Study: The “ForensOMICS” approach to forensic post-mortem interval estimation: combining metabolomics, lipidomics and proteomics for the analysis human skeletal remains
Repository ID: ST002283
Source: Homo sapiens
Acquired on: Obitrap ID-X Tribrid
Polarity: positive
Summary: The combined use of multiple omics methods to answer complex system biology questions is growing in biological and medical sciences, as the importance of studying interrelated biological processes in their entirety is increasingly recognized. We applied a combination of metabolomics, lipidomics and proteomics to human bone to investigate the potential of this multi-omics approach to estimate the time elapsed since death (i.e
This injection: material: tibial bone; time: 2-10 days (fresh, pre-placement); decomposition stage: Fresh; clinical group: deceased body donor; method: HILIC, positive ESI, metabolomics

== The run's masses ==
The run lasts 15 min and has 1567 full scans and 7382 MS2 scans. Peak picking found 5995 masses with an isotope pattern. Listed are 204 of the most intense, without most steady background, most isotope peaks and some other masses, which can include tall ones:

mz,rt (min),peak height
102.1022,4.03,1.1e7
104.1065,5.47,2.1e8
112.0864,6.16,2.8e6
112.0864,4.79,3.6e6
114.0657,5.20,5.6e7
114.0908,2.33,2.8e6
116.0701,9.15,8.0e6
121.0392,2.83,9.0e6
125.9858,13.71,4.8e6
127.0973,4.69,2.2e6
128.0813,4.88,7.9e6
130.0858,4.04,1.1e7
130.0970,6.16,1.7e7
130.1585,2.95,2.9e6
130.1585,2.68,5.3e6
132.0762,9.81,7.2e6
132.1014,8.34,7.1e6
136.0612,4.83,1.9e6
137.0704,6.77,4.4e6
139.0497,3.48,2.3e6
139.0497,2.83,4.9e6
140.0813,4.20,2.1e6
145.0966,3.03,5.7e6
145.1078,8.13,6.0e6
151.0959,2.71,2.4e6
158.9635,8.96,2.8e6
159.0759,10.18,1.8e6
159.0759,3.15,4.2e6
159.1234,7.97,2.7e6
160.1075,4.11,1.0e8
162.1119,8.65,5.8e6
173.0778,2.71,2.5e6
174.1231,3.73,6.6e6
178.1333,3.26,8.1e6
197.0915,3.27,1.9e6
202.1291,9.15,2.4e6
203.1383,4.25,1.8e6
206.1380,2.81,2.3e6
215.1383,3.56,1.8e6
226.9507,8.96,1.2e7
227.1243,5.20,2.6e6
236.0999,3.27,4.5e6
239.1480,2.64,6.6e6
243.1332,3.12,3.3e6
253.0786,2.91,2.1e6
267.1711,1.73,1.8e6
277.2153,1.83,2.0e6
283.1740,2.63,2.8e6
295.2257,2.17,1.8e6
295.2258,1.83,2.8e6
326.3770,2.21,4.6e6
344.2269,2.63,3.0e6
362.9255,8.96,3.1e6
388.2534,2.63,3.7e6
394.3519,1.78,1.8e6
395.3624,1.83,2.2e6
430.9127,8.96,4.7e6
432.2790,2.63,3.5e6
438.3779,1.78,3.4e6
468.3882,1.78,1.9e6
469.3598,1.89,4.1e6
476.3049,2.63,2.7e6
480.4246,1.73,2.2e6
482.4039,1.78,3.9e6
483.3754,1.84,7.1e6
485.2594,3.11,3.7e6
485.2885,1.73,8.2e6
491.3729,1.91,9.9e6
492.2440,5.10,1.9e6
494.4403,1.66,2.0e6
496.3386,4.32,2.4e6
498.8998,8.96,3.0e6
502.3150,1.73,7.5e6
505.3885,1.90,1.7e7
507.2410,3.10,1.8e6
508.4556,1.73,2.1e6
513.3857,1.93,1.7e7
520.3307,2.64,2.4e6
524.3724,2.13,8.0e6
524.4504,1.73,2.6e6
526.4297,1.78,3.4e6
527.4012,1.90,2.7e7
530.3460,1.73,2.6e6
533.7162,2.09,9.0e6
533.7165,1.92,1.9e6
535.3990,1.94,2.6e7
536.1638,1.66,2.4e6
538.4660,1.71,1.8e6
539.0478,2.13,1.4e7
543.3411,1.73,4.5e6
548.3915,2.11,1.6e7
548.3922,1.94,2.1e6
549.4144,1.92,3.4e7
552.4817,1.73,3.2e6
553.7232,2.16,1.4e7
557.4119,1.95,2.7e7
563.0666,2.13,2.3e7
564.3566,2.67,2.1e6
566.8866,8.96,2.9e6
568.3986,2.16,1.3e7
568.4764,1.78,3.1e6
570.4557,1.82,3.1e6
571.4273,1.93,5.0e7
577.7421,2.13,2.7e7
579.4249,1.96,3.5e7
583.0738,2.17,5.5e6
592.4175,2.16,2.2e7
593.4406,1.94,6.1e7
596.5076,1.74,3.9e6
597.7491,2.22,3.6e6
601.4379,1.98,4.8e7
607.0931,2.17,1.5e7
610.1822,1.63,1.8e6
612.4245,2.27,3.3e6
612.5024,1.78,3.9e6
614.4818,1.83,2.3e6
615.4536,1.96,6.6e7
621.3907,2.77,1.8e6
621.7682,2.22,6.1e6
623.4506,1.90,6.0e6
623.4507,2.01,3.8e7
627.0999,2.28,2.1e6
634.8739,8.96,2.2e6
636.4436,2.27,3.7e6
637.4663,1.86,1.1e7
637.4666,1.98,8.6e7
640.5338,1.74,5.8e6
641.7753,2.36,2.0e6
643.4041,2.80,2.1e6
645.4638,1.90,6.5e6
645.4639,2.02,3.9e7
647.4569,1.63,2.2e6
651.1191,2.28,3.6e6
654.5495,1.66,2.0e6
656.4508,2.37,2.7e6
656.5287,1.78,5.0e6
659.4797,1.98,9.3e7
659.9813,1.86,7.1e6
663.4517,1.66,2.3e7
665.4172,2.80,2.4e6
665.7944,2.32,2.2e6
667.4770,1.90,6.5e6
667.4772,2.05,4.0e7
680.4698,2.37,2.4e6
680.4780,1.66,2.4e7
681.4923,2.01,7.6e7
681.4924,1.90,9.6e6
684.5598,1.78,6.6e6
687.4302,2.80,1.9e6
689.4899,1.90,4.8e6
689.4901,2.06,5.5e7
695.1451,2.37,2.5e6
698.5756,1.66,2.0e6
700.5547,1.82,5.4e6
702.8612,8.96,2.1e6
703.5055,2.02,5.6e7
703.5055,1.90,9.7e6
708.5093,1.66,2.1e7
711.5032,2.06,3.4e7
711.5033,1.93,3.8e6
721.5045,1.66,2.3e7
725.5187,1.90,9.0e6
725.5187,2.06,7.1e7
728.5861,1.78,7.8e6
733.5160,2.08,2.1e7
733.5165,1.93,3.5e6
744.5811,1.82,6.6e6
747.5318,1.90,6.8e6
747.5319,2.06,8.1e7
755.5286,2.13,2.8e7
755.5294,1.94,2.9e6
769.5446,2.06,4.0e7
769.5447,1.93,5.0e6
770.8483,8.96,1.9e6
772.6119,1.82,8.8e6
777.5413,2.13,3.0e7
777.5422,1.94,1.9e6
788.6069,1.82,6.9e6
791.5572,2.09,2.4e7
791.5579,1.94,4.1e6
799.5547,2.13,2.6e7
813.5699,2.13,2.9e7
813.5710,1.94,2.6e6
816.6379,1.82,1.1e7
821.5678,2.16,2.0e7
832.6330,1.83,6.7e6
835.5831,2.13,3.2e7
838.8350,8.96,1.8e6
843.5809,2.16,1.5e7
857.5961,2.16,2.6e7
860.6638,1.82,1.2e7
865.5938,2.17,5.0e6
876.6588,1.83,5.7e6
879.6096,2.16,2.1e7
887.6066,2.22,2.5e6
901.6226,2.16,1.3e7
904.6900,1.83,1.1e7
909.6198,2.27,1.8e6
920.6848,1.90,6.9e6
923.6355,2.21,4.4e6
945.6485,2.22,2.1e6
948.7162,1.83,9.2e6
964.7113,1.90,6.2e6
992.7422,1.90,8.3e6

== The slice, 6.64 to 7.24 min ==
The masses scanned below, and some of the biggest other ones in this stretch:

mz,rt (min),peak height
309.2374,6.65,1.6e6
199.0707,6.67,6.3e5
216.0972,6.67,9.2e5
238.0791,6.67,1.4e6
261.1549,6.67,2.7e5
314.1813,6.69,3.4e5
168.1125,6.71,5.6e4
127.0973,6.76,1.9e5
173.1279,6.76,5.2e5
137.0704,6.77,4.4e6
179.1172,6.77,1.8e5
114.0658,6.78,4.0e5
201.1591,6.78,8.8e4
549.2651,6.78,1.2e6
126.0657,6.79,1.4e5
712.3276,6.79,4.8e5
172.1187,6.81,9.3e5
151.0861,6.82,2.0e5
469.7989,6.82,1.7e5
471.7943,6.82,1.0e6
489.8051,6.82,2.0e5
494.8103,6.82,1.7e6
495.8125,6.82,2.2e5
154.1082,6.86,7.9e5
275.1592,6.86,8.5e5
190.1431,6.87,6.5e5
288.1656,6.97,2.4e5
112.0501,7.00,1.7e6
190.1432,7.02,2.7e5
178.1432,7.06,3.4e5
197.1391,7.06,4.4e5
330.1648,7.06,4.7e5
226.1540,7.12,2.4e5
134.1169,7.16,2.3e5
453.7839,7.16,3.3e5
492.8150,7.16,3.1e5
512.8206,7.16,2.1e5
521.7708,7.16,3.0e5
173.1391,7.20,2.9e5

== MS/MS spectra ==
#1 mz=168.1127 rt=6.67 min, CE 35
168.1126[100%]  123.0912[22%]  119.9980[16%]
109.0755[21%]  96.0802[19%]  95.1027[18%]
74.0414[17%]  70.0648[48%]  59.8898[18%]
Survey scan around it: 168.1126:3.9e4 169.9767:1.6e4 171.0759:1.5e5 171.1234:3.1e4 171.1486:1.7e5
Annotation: Ion C8H14N3O+, likely [M+H]+ of C8H13N3O; structure open.
Ranked candidates for C8H13N3O [M+H]+:
  1-(1-cyanoethyl)pyrrolidine-2-carboxamide, CC(C#N)N1CCCC1C(N)=O 12%
  none of these 88%
Fragment ions:
  70.0648 C4H8N+
  96.0802 C6H10N+
  109.0755 C6H9N2+
  123.0912 C7H11N2+
  168.1126 precursor

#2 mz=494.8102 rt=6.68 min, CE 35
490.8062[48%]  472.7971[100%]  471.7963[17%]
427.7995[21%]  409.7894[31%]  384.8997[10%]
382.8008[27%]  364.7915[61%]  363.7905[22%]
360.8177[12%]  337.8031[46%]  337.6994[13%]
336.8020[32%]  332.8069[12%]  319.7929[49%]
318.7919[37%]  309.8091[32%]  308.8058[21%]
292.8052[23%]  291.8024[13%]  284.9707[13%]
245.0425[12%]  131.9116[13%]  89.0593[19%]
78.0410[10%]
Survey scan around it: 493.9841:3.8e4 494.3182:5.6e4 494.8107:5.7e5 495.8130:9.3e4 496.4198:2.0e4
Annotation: Likely inorganic or metal-containing ion.

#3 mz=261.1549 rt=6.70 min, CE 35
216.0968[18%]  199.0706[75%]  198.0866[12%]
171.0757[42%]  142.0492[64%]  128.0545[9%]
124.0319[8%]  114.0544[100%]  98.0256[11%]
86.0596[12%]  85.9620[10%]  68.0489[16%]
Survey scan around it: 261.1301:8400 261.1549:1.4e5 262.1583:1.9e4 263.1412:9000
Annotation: Best ion formula, uncertain: C10H21N4O4+.
Fragment ions:
  68.0489 C4H6N+
  86.0596 C4H8NO+
  114.0544 C5H8NO2+
  142.0492 C6H8NO3+
  171.0757 C7H11N2O3+
  198.0866 C8H12N3O3+
  216.0968 C8H14N3O4+

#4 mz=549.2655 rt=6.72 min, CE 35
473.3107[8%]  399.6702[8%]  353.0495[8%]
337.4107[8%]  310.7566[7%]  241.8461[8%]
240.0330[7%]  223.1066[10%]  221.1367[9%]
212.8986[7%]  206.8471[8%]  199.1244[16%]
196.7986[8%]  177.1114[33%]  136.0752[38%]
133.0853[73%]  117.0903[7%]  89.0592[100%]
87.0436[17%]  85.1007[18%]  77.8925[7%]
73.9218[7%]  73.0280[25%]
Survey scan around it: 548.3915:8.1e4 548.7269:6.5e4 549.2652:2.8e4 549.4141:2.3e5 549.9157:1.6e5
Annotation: Best ion formula, uncertain: C25H37N6O8+. The spectrum may be mixed.
Fragment ions:
  73.0280 C3H5O2+
  85.1007 C6H13+
  87.0436 C4H7O2+
  89.0592 C4H9O2+
  117.0903 C6H13O2+
  133.0853 C6H13O3+
  136.0752 C8H10NO+
  177.1114 C8H17O4+
  221.1367 C10H21O5+
  223.1066 C11H15N2O3+

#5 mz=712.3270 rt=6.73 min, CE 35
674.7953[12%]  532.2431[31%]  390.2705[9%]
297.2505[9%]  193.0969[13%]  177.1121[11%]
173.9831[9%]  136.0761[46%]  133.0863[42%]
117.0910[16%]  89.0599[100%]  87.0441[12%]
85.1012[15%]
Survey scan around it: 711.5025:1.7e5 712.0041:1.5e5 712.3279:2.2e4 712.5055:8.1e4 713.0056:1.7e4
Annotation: Ion C34H46N7O10+, likely [M+H]+ of C34H45N7O10; structure open. This scan alone may not settle the call. The spectrum may be mixed.
Fragment ions:
  85.1012 C6H13+
  87.0441 C4H7O2+
  117.0910 C6H13O2+
  193.0969 C10H13N2O2+

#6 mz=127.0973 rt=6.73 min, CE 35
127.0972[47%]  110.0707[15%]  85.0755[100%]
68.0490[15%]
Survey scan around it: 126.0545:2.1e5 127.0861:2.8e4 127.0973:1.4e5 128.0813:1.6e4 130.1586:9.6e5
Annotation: Ion C5H11N4+, likely [M+H]+ of C5H10N4; structure open.
Ranked candidates for C5H10N4 [M+H]+:
  2-(3-cyanopropyl)guanidine, N#CCCCN=C(N)N 31%
  5,6-dihydro-1H-pyridazine-2-carboximidamide, N=C(N)N1C=CCCN1 4%
  none of these 65%
Fragment ions:
  68.0490 C4H6N+
  85.0755 C4H9N2+
  110.0707 C5H8N3+
  127.0972 precursor

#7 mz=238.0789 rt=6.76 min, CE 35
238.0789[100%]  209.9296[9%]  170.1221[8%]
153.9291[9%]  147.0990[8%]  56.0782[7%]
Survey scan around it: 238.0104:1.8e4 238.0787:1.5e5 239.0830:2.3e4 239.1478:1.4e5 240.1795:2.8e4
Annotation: The ion is C8H13N3NaO4+. This ion alone may not settle the call.

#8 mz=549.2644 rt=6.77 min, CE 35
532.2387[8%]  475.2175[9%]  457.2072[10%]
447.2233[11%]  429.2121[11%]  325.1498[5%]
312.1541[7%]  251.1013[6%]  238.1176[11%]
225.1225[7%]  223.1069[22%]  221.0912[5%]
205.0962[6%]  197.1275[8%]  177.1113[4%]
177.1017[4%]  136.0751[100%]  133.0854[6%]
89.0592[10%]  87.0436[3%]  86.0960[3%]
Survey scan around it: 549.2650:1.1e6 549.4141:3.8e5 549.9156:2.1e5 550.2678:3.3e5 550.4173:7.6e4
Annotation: Ion C25H37N6O8+, likely [M+H]+ of C25H36N6O8; structure open. Likely class: Polypeptides.
Fragment ions:
  89.0592 C4H9O2+
  133.0854 C6H13O3+
  136.0751 C8H10NO+
  197.1275 C10H17N2O2+
  205.0962 C11H13N2O2+
  221.0912 C11H13N2O3+
  223.1069 C11H15N2O3+
  225.1225 C11H17N2O3+
  238.1176 C11H16N3O3+
  251.1013 C12H15N2O4+
  312.1541 C14H22N3O5+
  325.1498 C14H21N4O5+
  457.2072 C23H29N4O6+
  532.2387 C25H34N5O8+

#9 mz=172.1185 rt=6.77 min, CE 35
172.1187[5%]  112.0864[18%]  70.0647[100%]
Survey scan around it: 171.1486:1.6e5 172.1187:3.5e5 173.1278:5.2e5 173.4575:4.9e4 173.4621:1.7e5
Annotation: Ion C6H14N5O+, likely [M+H]+ of C6H13N5O; structure open.
Fragment ions:
  70.0647 C4H8N+
  112.0864 C5H10N3+
  172.1187 precursor

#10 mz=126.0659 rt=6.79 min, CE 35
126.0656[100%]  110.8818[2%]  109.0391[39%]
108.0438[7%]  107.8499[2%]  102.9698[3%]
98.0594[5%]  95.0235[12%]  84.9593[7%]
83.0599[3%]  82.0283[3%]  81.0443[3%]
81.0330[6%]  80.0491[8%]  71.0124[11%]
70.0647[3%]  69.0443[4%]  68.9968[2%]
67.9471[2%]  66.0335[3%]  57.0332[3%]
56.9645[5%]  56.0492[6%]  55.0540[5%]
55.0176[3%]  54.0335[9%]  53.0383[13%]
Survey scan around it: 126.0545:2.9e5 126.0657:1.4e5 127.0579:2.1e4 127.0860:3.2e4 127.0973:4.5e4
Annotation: Ion C5H8N3O+, likely [M+H]+ of C5H7N3O; structure open.
Ranked candidates for C5H7N3O [M+H]+:
  3-Methylcytosine, Cn1c(N)ccnc1=O 25%
  none of these 75%
Fragment ions:
  53.0383 C4H5+
  54.0335 C3H4N+
  55.0176 C3H3O+
  55.0540 C4H7+
  56.0492 C3H6N+
  57.0332 C3H5O+
  66.0335 C4H4N+
  69.0443 C3H5N2+
  70.0647 C4H8N+
  81.0443 C4H5N2+
  82.0283 C4H4NO+
  83.0599 C4H7N2+
  95.0235 C4H3N2O+
  109.0391 C5H5N2O+
  126.0656 precursor

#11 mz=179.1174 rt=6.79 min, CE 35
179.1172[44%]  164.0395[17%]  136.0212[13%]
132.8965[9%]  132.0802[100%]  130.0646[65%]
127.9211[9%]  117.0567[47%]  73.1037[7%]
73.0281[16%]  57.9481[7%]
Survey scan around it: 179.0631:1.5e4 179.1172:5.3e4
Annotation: The ion is C10H15N2O+.
Fragment ions:
  117.0567 C8H7N+•
  130.0646 C9H8N+
  132.0802 C9H10N+
  179.1172 precursor

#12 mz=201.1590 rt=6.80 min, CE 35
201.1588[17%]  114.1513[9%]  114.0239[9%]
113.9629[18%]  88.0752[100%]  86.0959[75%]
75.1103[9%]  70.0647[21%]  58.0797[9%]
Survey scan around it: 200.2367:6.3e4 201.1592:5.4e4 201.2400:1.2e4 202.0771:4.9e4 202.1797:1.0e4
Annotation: Ion C10H21N2O2+, likely [M+H]+ of C10H20N2O2; structure open.
Fragment ions:
  70.0647 C4H8N+
  86.0959 C5H12N+
  88.0752 C4H10NO+
  201.1588 precursor

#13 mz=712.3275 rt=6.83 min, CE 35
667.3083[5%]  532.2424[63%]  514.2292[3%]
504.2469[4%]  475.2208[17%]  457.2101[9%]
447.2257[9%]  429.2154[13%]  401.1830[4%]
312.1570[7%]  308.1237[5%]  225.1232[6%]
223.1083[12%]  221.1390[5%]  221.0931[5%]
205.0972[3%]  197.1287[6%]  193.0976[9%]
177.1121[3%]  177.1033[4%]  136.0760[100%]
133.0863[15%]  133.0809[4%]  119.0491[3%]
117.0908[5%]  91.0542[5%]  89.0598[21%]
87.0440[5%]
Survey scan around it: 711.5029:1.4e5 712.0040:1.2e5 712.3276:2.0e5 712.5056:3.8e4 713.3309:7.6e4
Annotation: Best ion formula, uncertain: C34H46N7O10+.
Fragment ions:
  87.0440 C4H7O2+
  91.0542 C7H7+
  117.0908 C6H13O2+
  136.0760 C8H10NO+
  223.1083 C14H13N3+•
  308.1237 C15H14N7O+
  312.1570 C19H22NO3+
  401.1830 C25H25N2O3+
  429.2154 C27H29N2O3+
  447.2257 C27H31N2O4+
  457.2101 C28H29N2O4+
  475.2208 C28H31N2O5+

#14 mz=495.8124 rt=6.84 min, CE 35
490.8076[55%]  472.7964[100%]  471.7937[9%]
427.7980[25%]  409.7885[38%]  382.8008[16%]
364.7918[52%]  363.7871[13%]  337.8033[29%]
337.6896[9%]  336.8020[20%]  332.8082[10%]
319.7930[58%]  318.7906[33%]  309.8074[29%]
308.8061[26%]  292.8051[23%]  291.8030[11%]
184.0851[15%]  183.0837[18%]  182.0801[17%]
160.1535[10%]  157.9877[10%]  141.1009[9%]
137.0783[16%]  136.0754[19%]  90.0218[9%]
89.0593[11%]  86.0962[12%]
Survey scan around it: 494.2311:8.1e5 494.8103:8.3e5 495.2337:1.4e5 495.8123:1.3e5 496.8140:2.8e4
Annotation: Likely inorganic or metal-containing ion. The spectrum may be mixed.

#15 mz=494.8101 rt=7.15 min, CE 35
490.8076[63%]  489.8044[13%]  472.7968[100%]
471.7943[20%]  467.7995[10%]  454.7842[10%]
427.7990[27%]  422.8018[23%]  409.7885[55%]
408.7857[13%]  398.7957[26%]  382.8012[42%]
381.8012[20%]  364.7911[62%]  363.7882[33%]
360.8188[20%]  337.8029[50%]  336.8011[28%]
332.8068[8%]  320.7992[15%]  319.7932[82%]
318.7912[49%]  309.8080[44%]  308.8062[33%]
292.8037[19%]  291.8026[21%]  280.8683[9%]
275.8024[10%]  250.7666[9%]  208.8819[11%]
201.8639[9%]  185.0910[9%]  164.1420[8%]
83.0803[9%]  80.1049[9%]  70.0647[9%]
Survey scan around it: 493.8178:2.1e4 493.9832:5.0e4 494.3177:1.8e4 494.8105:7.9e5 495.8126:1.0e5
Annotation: Likely inorganic or metal-containing ion.

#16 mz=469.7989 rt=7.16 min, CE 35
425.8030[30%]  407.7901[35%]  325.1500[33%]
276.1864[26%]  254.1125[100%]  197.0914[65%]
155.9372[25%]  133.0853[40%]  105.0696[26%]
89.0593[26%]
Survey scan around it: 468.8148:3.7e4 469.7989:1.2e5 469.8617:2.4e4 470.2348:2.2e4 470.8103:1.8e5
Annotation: Likely inorganic or metal-containing ion. This scan alone may not settle the call.

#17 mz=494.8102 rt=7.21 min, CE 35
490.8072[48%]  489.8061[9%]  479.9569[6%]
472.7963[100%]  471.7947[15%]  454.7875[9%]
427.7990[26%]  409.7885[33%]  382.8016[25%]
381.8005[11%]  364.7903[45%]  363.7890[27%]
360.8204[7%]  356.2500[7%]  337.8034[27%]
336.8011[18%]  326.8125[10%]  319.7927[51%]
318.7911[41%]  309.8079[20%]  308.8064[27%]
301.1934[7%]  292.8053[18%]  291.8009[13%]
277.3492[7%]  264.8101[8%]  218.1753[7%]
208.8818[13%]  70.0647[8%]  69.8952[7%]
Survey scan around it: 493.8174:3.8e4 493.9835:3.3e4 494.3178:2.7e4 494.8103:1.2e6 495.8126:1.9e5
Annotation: Likely inorganic or metal-containing ion.

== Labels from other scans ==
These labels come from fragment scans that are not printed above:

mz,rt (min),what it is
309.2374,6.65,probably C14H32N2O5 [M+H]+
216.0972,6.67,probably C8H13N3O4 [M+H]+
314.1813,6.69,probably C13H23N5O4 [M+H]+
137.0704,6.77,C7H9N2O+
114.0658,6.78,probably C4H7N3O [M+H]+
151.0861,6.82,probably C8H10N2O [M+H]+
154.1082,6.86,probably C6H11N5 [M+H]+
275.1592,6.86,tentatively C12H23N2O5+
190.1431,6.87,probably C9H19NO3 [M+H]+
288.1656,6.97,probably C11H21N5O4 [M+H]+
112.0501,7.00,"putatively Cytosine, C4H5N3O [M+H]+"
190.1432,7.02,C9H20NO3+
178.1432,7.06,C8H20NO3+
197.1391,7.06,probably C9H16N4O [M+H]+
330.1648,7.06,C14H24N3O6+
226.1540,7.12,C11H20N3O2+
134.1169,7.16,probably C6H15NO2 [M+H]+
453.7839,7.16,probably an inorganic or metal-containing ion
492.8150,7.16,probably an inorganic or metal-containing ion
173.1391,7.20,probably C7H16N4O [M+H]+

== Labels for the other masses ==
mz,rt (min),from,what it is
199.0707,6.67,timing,probably [M+H-NH3]+ of the molecule that gives 216.0972 (C8H13N3O4)
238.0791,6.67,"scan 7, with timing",probably [M+Na]+ of the molecule that gives 216.0972 (C8H13N3O4)
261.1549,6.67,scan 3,tentatively C10H21N4O4+
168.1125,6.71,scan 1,probably C8H13N3O [M+H]+
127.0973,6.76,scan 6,probably C5H10N4 [M+H]+
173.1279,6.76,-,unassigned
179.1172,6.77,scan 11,C10H15N2O+
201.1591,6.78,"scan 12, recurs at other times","probably C10H20N2O2 [M+H]+ (perhaps background, or a peak's tail)"
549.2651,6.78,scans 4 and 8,probably C25H36N6O8 [M+H]+
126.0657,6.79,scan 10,probably C5H7N3O [M+H]+
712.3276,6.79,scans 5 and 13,probably C34H45N7O10 [M+H]+ (the spectrum may be mixed)
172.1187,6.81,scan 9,probably C6H13N5O [M+H]+
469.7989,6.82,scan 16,probably an inorganic or metal-containing ion
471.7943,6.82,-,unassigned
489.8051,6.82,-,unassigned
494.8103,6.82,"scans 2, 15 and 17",probably an inorganic or metal-containing ion
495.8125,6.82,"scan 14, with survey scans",probably an isotope peak of 494.8103
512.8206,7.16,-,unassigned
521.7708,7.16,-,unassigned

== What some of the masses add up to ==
- At 6.67 min, 3 masses probably come from one molecule, C8H13N3O4: 216.0972 [M+H]+, 238.0791 [M+Na]+ and 199.0707 [M+H-NH3]+.